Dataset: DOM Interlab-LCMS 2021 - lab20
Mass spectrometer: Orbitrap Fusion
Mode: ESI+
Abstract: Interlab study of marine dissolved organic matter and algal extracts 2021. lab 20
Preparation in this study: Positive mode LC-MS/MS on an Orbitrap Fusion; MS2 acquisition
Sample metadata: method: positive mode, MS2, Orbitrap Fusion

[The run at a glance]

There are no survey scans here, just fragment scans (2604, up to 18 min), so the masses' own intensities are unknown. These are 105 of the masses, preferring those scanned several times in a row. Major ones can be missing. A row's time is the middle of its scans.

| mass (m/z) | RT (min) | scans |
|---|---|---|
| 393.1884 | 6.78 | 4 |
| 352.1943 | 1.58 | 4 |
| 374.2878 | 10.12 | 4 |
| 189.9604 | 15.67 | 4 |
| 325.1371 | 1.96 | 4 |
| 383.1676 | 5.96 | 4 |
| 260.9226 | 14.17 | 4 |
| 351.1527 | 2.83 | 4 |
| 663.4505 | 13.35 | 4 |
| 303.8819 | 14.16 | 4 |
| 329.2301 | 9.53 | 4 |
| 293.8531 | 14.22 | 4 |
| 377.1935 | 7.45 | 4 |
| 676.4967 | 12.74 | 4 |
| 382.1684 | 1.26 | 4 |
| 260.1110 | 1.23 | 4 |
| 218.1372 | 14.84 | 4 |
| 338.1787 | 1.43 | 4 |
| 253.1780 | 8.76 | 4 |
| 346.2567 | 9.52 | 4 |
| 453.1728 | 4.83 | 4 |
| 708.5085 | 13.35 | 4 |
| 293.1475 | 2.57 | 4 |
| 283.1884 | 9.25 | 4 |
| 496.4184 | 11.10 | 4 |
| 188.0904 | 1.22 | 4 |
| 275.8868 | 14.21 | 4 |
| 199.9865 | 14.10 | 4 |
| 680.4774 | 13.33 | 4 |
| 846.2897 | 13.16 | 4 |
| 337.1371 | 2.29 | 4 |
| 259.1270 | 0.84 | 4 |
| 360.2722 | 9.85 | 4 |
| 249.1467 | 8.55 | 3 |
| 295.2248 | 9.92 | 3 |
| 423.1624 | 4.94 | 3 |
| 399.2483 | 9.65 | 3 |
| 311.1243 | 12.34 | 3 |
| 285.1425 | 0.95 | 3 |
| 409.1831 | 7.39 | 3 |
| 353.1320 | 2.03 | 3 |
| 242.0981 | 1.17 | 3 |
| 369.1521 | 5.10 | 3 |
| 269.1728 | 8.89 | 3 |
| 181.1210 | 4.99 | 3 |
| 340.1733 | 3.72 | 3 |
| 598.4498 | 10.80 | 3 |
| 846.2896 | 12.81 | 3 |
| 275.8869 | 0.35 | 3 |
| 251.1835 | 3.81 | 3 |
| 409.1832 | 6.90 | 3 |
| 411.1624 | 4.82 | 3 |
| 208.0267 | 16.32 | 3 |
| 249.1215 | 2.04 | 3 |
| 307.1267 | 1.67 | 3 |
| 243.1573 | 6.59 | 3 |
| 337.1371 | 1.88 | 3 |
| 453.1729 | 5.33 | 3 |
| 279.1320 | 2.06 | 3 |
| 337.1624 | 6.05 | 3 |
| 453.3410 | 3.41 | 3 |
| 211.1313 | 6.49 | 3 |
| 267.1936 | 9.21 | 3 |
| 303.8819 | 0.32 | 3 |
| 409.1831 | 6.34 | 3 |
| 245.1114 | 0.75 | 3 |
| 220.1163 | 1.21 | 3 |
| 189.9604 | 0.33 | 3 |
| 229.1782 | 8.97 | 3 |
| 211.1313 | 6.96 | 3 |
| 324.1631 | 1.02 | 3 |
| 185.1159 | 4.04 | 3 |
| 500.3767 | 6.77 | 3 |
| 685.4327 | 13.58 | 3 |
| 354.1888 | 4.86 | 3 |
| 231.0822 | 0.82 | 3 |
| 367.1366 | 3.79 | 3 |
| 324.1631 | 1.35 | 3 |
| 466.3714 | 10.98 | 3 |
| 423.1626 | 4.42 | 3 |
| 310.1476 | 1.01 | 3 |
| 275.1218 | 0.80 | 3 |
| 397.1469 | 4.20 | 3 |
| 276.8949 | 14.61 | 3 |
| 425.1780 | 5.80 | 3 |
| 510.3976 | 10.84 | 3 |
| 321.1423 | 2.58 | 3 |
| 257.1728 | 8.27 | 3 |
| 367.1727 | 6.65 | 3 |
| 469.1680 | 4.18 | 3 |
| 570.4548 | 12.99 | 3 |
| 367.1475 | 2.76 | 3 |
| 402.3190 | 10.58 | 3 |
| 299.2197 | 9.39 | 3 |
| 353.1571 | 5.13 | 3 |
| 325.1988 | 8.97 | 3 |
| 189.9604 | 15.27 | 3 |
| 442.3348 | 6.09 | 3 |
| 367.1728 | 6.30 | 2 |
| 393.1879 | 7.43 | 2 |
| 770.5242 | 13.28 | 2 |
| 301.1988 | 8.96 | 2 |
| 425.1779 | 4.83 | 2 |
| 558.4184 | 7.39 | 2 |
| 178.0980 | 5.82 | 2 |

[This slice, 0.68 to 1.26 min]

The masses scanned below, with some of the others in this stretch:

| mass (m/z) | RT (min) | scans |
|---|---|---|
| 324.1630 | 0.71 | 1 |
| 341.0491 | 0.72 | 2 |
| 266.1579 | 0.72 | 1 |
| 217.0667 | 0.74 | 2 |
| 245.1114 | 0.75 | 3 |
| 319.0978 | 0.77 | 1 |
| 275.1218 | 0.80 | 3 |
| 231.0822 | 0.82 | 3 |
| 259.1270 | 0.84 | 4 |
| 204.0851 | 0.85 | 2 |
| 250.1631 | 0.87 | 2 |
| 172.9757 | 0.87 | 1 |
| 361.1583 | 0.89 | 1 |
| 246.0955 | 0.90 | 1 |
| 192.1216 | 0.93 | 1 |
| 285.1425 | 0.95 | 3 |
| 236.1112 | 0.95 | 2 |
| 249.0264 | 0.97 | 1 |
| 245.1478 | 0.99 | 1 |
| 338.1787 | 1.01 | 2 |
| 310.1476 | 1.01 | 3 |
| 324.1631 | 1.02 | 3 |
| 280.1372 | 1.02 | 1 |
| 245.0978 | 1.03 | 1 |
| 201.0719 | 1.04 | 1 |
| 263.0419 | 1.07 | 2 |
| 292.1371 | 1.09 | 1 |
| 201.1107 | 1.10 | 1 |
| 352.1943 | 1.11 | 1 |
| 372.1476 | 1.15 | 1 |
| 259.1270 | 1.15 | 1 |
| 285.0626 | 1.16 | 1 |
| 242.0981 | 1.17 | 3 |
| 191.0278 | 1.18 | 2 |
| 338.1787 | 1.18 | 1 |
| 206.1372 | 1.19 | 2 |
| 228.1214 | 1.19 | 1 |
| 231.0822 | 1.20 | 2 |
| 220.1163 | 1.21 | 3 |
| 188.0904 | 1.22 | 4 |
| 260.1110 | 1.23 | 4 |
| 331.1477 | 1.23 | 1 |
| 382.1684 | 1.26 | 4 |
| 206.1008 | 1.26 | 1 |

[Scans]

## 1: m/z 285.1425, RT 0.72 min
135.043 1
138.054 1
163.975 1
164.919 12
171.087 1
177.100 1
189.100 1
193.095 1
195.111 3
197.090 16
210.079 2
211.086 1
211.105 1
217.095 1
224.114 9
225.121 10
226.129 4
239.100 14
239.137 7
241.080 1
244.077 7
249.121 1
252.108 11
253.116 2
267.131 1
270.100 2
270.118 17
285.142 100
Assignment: Likely Palythene, CC=CNC1=C(OC)C(=NCC(=O)O)CC(O)(CO)C1 (C13H20N2O5, [M+H]+). Estimated probability 0.74. Likely class: Carboxylic acids and derivatives.
Candidates for C13H20N2O5 [M+H]+, with the chance of each: Palythene, CC=CNC1=C(OC)C(=NCC(=O)O)CC(O)(CO)C1 0.74; other 0.26
Fragment ions: 135.043: C8H7O2+; 138.054: C7H8NO2+; 177.100: C10H13N2O+; 189.100: C11H13N2O+; 193.095: C10H13N2O2+ (loss of C3H8O3); 195.111: C10H15N2O2+ (loss of C3H6O3); 197.090: C9H13N2O3+ (loss of C4H8O2); 211.105: C10H15N2O3+ (loss of C3H6O2); 217.095: C12H13N2O2+; 224.114: C11H16N2O3+•; 225.121: C11H17N2O3+ (loss of C2H4O2); 226.129: C11H18N2O3+•; 239.100: C11H15N2O4+ (loss of C2H6O); 239.137: C12H19N2O3+ (loss of CH2O2); 241.080: C10H13N2O5+ (loss of C3H8); 249.121: C13H17N2O3+ (loss of 2 H2O); 252.108: C12H16N2O4+•; 253.116: C12H17N2O4+ (loss of CH4O); 267.131: C13H19N2O4+ (loss of H2O); 270.118: C12H18N2O5+•; 285.142: C13H21N2O5+ precursor

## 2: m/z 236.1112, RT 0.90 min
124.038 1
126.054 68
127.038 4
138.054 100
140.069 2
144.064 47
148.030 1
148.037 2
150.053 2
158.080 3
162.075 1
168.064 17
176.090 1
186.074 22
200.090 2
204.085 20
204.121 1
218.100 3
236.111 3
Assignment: [M+H]+ of C9H17NO6; probably Methyl 2-acetamido-2-deoxy-glucopyranoside, COC1OC(CO)C(O)C(O)C1NC(C)=O or a near isomer. Estimated probability 0.76. Likely class: Organooxygen compounds.
Fragment ions: 126.054: C6H8NO2+; 138.054: C7H8NO2+; 144.064: C6H10NO3+ (loss of C3H8O3); 168.064: C8H10NO3+; 186.074: C8H12NO4+; 204.085: C8H14NO5+ (loss of CH4O); 236.111: C9H18NO6+ precursor

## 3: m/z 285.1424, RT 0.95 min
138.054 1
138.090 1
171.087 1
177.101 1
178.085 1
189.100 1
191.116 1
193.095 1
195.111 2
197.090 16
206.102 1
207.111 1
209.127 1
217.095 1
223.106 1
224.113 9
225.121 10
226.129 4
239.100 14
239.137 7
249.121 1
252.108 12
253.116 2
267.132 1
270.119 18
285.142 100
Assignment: Likely Palythene, CC=CNC1=C(OC)C(=NCC(=O)O)CC(O)(CO)C1 (C13H20N2O5, [M+H]+). Estimated probability 0.76. Likely class: Carboxylic acids and derivatives.
Candidates for C13H20N2O5 [M+H]+, with the chance of each: Palythene, CC=CNC1=C(OC)C(=NCC(=O)O)CC(O)(CO)C1 0.76; other 0.24
Fragment ions: 138.054: C7H8NO2+; 178.085: C10H12NO2+; 193.095: C10H13N2O2+ (loss of C3H8O3); 195.111: C10H15N2O2+ (loss of C3H6O3); 197.090: C9H13N2O3+ (loss of C4H8O2); 224.113: C11H16N2O3+•; 225.121: C11H17N2O3+ (loss of C2H4O2); 226.129: C11H18N2O3+•; 239.100: C11H15N2O4+ (loss of C2H6O); 239.137: C12H19N2O3+ (loss of CH2O2); 249.121: C13H17N2O3+ (loss of 2 H2O); 252.108: C12H16N2O4+•; 253.116: C12H17N2O4+ (loss of CH4O); 267.132: C13H19N2O4+ (loss of H2O); 270.119: C12H18N2O5+•; 285.142: C13H21N2O5+ precursor

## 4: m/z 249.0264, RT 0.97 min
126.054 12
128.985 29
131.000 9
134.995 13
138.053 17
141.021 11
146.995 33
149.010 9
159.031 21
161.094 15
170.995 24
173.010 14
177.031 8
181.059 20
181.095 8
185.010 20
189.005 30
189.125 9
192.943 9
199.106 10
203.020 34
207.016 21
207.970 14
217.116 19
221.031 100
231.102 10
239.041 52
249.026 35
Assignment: Losses from the precursor: CO to 221.031, C2H2O to 207.016, CH2O2 to 203.020, C2H4O2 to 189.005. By mass alone: 138.053 C7H8NO2+, 126.054 C6H8NO2+.

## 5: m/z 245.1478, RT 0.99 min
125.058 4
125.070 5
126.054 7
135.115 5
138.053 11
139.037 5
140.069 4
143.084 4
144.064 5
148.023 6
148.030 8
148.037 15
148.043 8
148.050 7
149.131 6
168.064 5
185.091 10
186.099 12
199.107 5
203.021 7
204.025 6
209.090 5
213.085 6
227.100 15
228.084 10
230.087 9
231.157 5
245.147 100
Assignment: Losses from the precursor: C2H6O to 199.107. By mass alone: 149.131 C11H17+, 144.064 C6H10NO3+, 140.069 C7H10NO2+, 135.115 C10H15+, 126.054 C6H8NO2+, 125.070 C6H9N2O+, 125.058 C7H9O2+.

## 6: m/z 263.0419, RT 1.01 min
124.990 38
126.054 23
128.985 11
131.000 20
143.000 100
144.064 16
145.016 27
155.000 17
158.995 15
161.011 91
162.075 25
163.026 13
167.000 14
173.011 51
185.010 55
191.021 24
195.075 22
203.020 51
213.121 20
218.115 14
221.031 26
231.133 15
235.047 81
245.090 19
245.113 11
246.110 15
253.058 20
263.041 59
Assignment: Losses from the precursor: CO to 235.047, C2H2O to 221.031, C2H4O2 to 203.020, C5H8O4 to 131.000. By mass alone: 162.075 C6H12NO4+, 144.064 C6H10NO3+, 126.054 C6H8NO2+.

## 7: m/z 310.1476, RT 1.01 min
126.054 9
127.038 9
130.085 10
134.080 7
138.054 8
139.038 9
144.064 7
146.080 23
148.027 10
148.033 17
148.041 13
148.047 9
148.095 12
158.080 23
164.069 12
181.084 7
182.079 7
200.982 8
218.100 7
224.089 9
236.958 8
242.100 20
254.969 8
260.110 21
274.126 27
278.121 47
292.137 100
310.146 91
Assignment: Ion C12H24NO8+, likely [M+H]+ of C12H23NO8; structure open. Estimated probability 0.93.
Fragment ions: 126.054: C6H8NO2+; 127.038: C6H7O3+; 130.085: C6H12NO2+; 134.080: C5H12NO3+; 138.054: C7H8NO2+; 139.038: C7H7O3+; 144.064: C6H10NO3+; 146.080: C6H12NO3+; 148.095: C6H14NO3+; 158.080: C7H12NO3+; 164.069: C9H10NO2+; 181.084: C10H13O3+; 182.079: C9H12NO3+; 218.100: C9H16NO5+ (loss of C3H8O3); 224.089: C11H14NO4+; 242.100: C11H16NO5+; 260.110: C11H18NO6+; 274.126: C12H20NO6+ (loss of 2 H2O); 278.121: C11H20NO7+ (loss of CH4O); 292.137: C12H22NO7+ (loss of H2O); 310.146: C12H24NO8+ precursor

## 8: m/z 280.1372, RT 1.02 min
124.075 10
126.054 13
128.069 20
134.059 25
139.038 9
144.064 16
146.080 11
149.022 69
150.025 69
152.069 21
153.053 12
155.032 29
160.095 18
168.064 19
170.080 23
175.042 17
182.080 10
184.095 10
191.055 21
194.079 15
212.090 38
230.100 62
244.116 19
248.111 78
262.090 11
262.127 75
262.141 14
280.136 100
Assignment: Ion C11H22NO7+, likely [M+H]+ of C11H21NO7; structure open. Estimated probability 0.94.
Fragment ions: 124.075: C7H10NO+; 126.054: C6H8NO2+; 128.069: C6H10NO2+; 134.059: C8H8NO+; 139.038: C7H7O3+; 144.064: C6H10NO3+; 146.080: C6H12NO3+; 149.022: C8H5O3+; 152.069: C8H10NO2+; 153.053: C8H9O3+; 160.095: C7H14NO3+; 168.064: C8H10NO3+; 170.080: C8H12NO3+; 182.080: C9H12NO3+; 184.095: C9H14NO3+; 194.079: C10H12NO3+; 212.090: C10H14NO4+; 230.100: C10H16NO5+; 244.116: C11H18NO5+ (loss of 2 H2O); 248.111: C10H18NO6+ (loss of CH4O); 262.127: C11H20NO6+ (loss of H2O); 280.136: C11H22NO7+ precursor

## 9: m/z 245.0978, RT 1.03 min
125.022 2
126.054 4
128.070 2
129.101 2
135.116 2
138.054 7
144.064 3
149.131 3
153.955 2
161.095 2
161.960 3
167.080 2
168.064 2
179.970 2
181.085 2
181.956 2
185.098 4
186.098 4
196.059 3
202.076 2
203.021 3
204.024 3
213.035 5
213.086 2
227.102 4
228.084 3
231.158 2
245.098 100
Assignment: By mass alone: 168.064 C8H10NO3+, 167.080 C8H11N2O2+, 138.054 C7H8NO2+.

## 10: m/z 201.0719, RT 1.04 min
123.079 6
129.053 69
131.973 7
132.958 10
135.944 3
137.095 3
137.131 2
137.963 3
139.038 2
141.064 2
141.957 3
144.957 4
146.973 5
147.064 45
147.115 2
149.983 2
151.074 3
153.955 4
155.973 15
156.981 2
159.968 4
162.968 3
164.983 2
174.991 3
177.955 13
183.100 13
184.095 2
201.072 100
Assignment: By mass alone: 147.064 C6H11O4+, 129.053 C6H9O3+.

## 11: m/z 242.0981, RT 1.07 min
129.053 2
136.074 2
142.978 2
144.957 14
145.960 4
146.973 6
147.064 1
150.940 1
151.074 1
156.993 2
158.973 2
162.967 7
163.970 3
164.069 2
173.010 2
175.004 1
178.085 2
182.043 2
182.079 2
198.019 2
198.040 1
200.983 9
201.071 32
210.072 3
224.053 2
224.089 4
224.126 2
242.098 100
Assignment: The ion is C9H17NNaO5+. This ion alone may not settle the call.

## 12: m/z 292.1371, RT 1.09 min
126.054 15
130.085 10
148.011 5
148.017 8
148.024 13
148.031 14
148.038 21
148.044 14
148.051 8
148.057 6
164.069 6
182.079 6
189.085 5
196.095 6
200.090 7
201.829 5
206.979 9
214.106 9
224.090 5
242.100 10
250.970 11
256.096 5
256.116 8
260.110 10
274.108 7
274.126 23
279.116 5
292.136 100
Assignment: Elutes with scan 7, and the two masses fit one molecule, C12H23NO8, as [M+H]+ there and [M+H-H2O]+ here. That would make the ion C12H22NO7+.
Fragment ions: 126.054: C6H8NO2+; 130.085: C6H12NO2+; 148.038: C8H6NO2+; 148.051: C9H8O2+•; 164.069: C9H10NO2+; 182.079: C9H12NO3+; 196.095: C10H14NO3+; 200.090: C9H14NO4+ (loss of C3H8O3); 214.106: C10H16NO4+ (loss of C2H6O3); 224.090: C11H14NO4+; 242.100: C11H16NO5+; 256.116: C12H18NO5+ (loss of 2 H2O); 260.110: C11H18NO6+ (loss of CH4O); 274.126: C12H20NO6+ (loss of H2O); 292.136: C12H22NO7+ precursor

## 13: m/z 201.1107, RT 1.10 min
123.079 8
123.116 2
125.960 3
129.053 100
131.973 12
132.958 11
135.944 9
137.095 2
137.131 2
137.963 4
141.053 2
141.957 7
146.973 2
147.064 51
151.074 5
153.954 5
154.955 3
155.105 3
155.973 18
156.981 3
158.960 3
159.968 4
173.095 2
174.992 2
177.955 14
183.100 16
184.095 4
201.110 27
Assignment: Ion C10H17O4+, likely [M+H]+ of C10H16O4; structure open. Estimated probability 0.85.
Fragment ions: 123.079: C8H11O+ (loss of C2H6O3); 129.053: C6H9O3+ (loss of C4H8O); 147.064: C6H11O4+ (loss of C4H6); 151.074: C9H11O2+; 183.100: C10H15O3+ (loss of H2O); 201.110: C10H17O4+ precursor

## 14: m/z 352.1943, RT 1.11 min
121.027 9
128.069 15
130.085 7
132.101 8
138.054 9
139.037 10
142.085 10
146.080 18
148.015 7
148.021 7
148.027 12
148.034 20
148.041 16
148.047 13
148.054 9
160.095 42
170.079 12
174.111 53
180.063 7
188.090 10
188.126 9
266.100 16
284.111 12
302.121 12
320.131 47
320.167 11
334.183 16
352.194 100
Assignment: Ion C15H30NO8+, likely [M+H]+ of C15H29NO8; structure open. Estimated probability 0.82.
Fragment ions: 121.027: C7H5O2+; 128.069: C6H10NO2+; 130.085: C6H12NO2+; 132.101: C6H14NO2+; 138.054: C7H8NO2+; 139.037: C7H7O3+; 142.085: C7H12NO2+; 146.080: C6H12NO3+; 160.095: C7H14NO3+; 170.079: C8H12NO3+; 174.111: C8H16NO3+; 180.063: C9H10NO3+; 188.090: C8H14NO4+; 188.126: C9H18NO3+; 320.167: C14H26NO7+ (loss of CH4O); 334.183: C15H28NO7+ (loss of H2O); 352.194: C15H30NO8+ precursor

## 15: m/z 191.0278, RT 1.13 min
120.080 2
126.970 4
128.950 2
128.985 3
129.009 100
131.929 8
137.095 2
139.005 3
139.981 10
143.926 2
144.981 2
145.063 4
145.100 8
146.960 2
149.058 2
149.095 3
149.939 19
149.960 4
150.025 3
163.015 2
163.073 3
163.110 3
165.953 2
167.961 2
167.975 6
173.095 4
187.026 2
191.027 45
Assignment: Probably not a sample metabolite as such: calcium adduct ion, CaC5H13NO2S+. Estimated probability 0.51.

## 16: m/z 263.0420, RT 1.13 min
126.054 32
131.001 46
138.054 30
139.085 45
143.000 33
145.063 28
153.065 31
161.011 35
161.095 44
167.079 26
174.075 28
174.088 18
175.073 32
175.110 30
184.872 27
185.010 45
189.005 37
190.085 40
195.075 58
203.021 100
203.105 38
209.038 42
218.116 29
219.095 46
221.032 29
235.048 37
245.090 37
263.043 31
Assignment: Losses from the precursor: CO to 235.048, C2H2O to 221.032, C2H4O2 to 203.021, C5H8O4 to 131.001. By mass alone: 174.075 C7H12NO4+, 153.065 C7H9N2O2+, 139.085 C7H11N2O+, 138.054 C7H8NO2+, 126.054 C6H8NO2+.

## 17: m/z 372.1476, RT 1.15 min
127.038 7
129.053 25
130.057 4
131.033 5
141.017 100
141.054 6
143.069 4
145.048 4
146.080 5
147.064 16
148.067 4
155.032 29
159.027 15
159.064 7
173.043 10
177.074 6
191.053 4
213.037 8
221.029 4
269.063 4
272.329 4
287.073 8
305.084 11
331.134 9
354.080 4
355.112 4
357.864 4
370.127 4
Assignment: By mass alone: 173.043 C7H9O5+, 159.064 C7H11O4+, 159.027 C6H7O5+, 155.032 C7H7O4+, 147.064 C6H11O4+, 141.054 C7H9O3+, 141.017 C6H5O4+, 131.033 C5H7O4+, 129.053 C6H9O3+, 127.038 C6H7O3+.

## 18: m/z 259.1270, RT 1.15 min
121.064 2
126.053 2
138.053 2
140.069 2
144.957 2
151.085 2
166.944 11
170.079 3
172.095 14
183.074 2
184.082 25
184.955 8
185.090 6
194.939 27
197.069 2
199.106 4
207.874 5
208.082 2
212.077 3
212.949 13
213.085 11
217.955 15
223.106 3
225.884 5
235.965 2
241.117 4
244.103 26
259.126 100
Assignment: Ion C11H19N2O5+, likely [M+H]+ of C11H18N2O5; structure open. Estimated probability 0.98.
Fragment ions: 121.064: C8H9O+; 126.053: C6H8NO2+; 138.053: C7H8NO2+; 140.069: C7H10NO2+; 151.085: C8H11N2O+; 170.079: C8H12NO3+ (loss of C3H7NO2); 172.095: C8H14NO3+ (loss of C3H5NO2); 183.074: C8H11N2O3+ (loss of C3H8O2); 184.082: C8H12N2O3+•; 185.090: C8H13N2O3+ (loss of C3H6O2); 199.106: C9H15N2O3+ (loss of C2H4O2); 212.077: C9H12N2O4+•; 213.085: C9H13N2O4+ (loss of C2H6O); 223.106: C11H15N2O3+ (loss of 2 H2O); 241.117: C11H17N2O4+ (loss of H2O); 244.103: C10H16N2O5+•; 259.126: C11H19N2O5+ precursor

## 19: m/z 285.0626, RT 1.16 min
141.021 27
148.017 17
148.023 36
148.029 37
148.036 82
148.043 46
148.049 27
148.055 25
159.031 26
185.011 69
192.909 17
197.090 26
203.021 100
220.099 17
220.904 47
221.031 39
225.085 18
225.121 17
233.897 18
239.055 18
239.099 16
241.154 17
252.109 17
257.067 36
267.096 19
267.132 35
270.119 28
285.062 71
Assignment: Losses from the precursor: CO to 257.067.

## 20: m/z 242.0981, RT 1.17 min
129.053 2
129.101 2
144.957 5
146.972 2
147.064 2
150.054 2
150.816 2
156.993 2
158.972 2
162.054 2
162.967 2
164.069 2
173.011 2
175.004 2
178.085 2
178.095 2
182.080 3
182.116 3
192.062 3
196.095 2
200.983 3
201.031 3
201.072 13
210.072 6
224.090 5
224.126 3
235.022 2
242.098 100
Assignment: Best ion formula, uncertain: C9H17NNaO5+.

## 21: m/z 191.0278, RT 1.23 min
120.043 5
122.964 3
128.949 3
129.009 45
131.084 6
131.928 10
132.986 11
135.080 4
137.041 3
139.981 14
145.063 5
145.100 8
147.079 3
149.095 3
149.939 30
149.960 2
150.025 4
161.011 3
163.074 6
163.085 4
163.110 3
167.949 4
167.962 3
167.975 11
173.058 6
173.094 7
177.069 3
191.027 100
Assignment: Probably not a sample metabolite as such: calcium adduct ion, CaC5H13NO2S+. Estimated probability 0.51.

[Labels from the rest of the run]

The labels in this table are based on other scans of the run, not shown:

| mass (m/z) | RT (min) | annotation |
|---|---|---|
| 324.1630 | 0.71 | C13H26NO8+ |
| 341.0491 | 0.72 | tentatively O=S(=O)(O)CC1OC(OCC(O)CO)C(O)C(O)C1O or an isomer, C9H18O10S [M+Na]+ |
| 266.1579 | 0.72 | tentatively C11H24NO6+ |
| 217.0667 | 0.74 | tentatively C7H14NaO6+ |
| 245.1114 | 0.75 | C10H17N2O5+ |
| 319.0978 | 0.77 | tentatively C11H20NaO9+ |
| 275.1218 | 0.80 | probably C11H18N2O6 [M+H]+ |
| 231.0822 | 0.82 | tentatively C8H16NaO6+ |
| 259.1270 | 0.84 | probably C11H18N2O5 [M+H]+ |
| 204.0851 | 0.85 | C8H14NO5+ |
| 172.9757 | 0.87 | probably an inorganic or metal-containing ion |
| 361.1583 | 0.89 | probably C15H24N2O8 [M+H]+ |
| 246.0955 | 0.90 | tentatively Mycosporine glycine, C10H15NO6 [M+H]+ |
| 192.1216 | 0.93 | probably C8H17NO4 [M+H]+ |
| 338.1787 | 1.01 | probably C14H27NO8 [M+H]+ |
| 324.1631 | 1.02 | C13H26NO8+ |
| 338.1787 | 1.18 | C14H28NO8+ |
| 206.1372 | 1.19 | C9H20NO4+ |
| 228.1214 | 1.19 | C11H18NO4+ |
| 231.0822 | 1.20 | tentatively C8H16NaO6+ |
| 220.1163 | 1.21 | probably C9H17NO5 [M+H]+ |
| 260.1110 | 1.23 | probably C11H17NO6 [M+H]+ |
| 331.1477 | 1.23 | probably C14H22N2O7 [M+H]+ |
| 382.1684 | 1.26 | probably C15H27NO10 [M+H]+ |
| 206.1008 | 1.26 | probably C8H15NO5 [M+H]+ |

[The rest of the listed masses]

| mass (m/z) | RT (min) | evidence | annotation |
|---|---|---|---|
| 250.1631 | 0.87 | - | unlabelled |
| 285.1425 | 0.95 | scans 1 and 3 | likely Palythene, C13H20N2O5 [M+H]+ |
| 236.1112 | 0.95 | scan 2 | likely Methyl 2-acetamido-2-deoxy-glucopyranoside or an isomer, C9H17NO6 [M+H]+ |
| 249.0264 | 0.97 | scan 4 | unlabelled |
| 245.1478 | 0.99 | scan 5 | unlabelled |
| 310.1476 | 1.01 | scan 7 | probably C12H23NO8 [M+H]+ |
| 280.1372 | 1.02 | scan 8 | probably C11H21NO7 [M+H]+ |
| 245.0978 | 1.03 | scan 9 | unlabelled |
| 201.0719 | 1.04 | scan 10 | unlabelled |
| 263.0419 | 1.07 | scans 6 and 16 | unlabelled |
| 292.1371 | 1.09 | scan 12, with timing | probably [M+H-H2O]+ of the molecule that gives 310.1476 (C12H23NO8) |
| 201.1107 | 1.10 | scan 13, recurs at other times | probably C10H16O4 [M+H]+ (perhaps background, or a peak's tail) |
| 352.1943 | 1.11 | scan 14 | probably C15H29NO8 [M+H]+ |
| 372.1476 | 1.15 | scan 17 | unlabelled |
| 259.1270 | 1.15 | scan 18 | probably C11H18N2O5 [M+H]+ |
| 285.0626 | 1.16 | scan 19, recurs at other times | unlabelled (perhaps background, or a peak's tail) |
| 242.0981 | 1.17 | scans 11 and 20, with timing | probably [M+Na]+ of the molecule that gives 220.1163 (C9H17NO5) |
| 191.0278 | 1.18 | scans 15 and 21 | probably a calcium adduct ion |
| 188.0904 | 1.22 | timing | probably [M+H-H2O]+ of the molecule that gives 206.1008 (C8H15NO5) |

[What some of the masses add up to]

- At 1.01 min, 2 masses probably come from one molecule, C12H23NO8: 310.1476 [M+H]+ and 292.1371 [M+H-H2O]+.
- At 1.21 min, 2 masses probably come from one molecule, C9H17NO5: 220.1163 [M+H]+ and 242.0981 [M+Na]+.
- At 1.26 min, 2 masses probably come from one molecule, C8H15NO5: 206.1008 [M+H]+ and 188.0904 [M+H-H2O]+.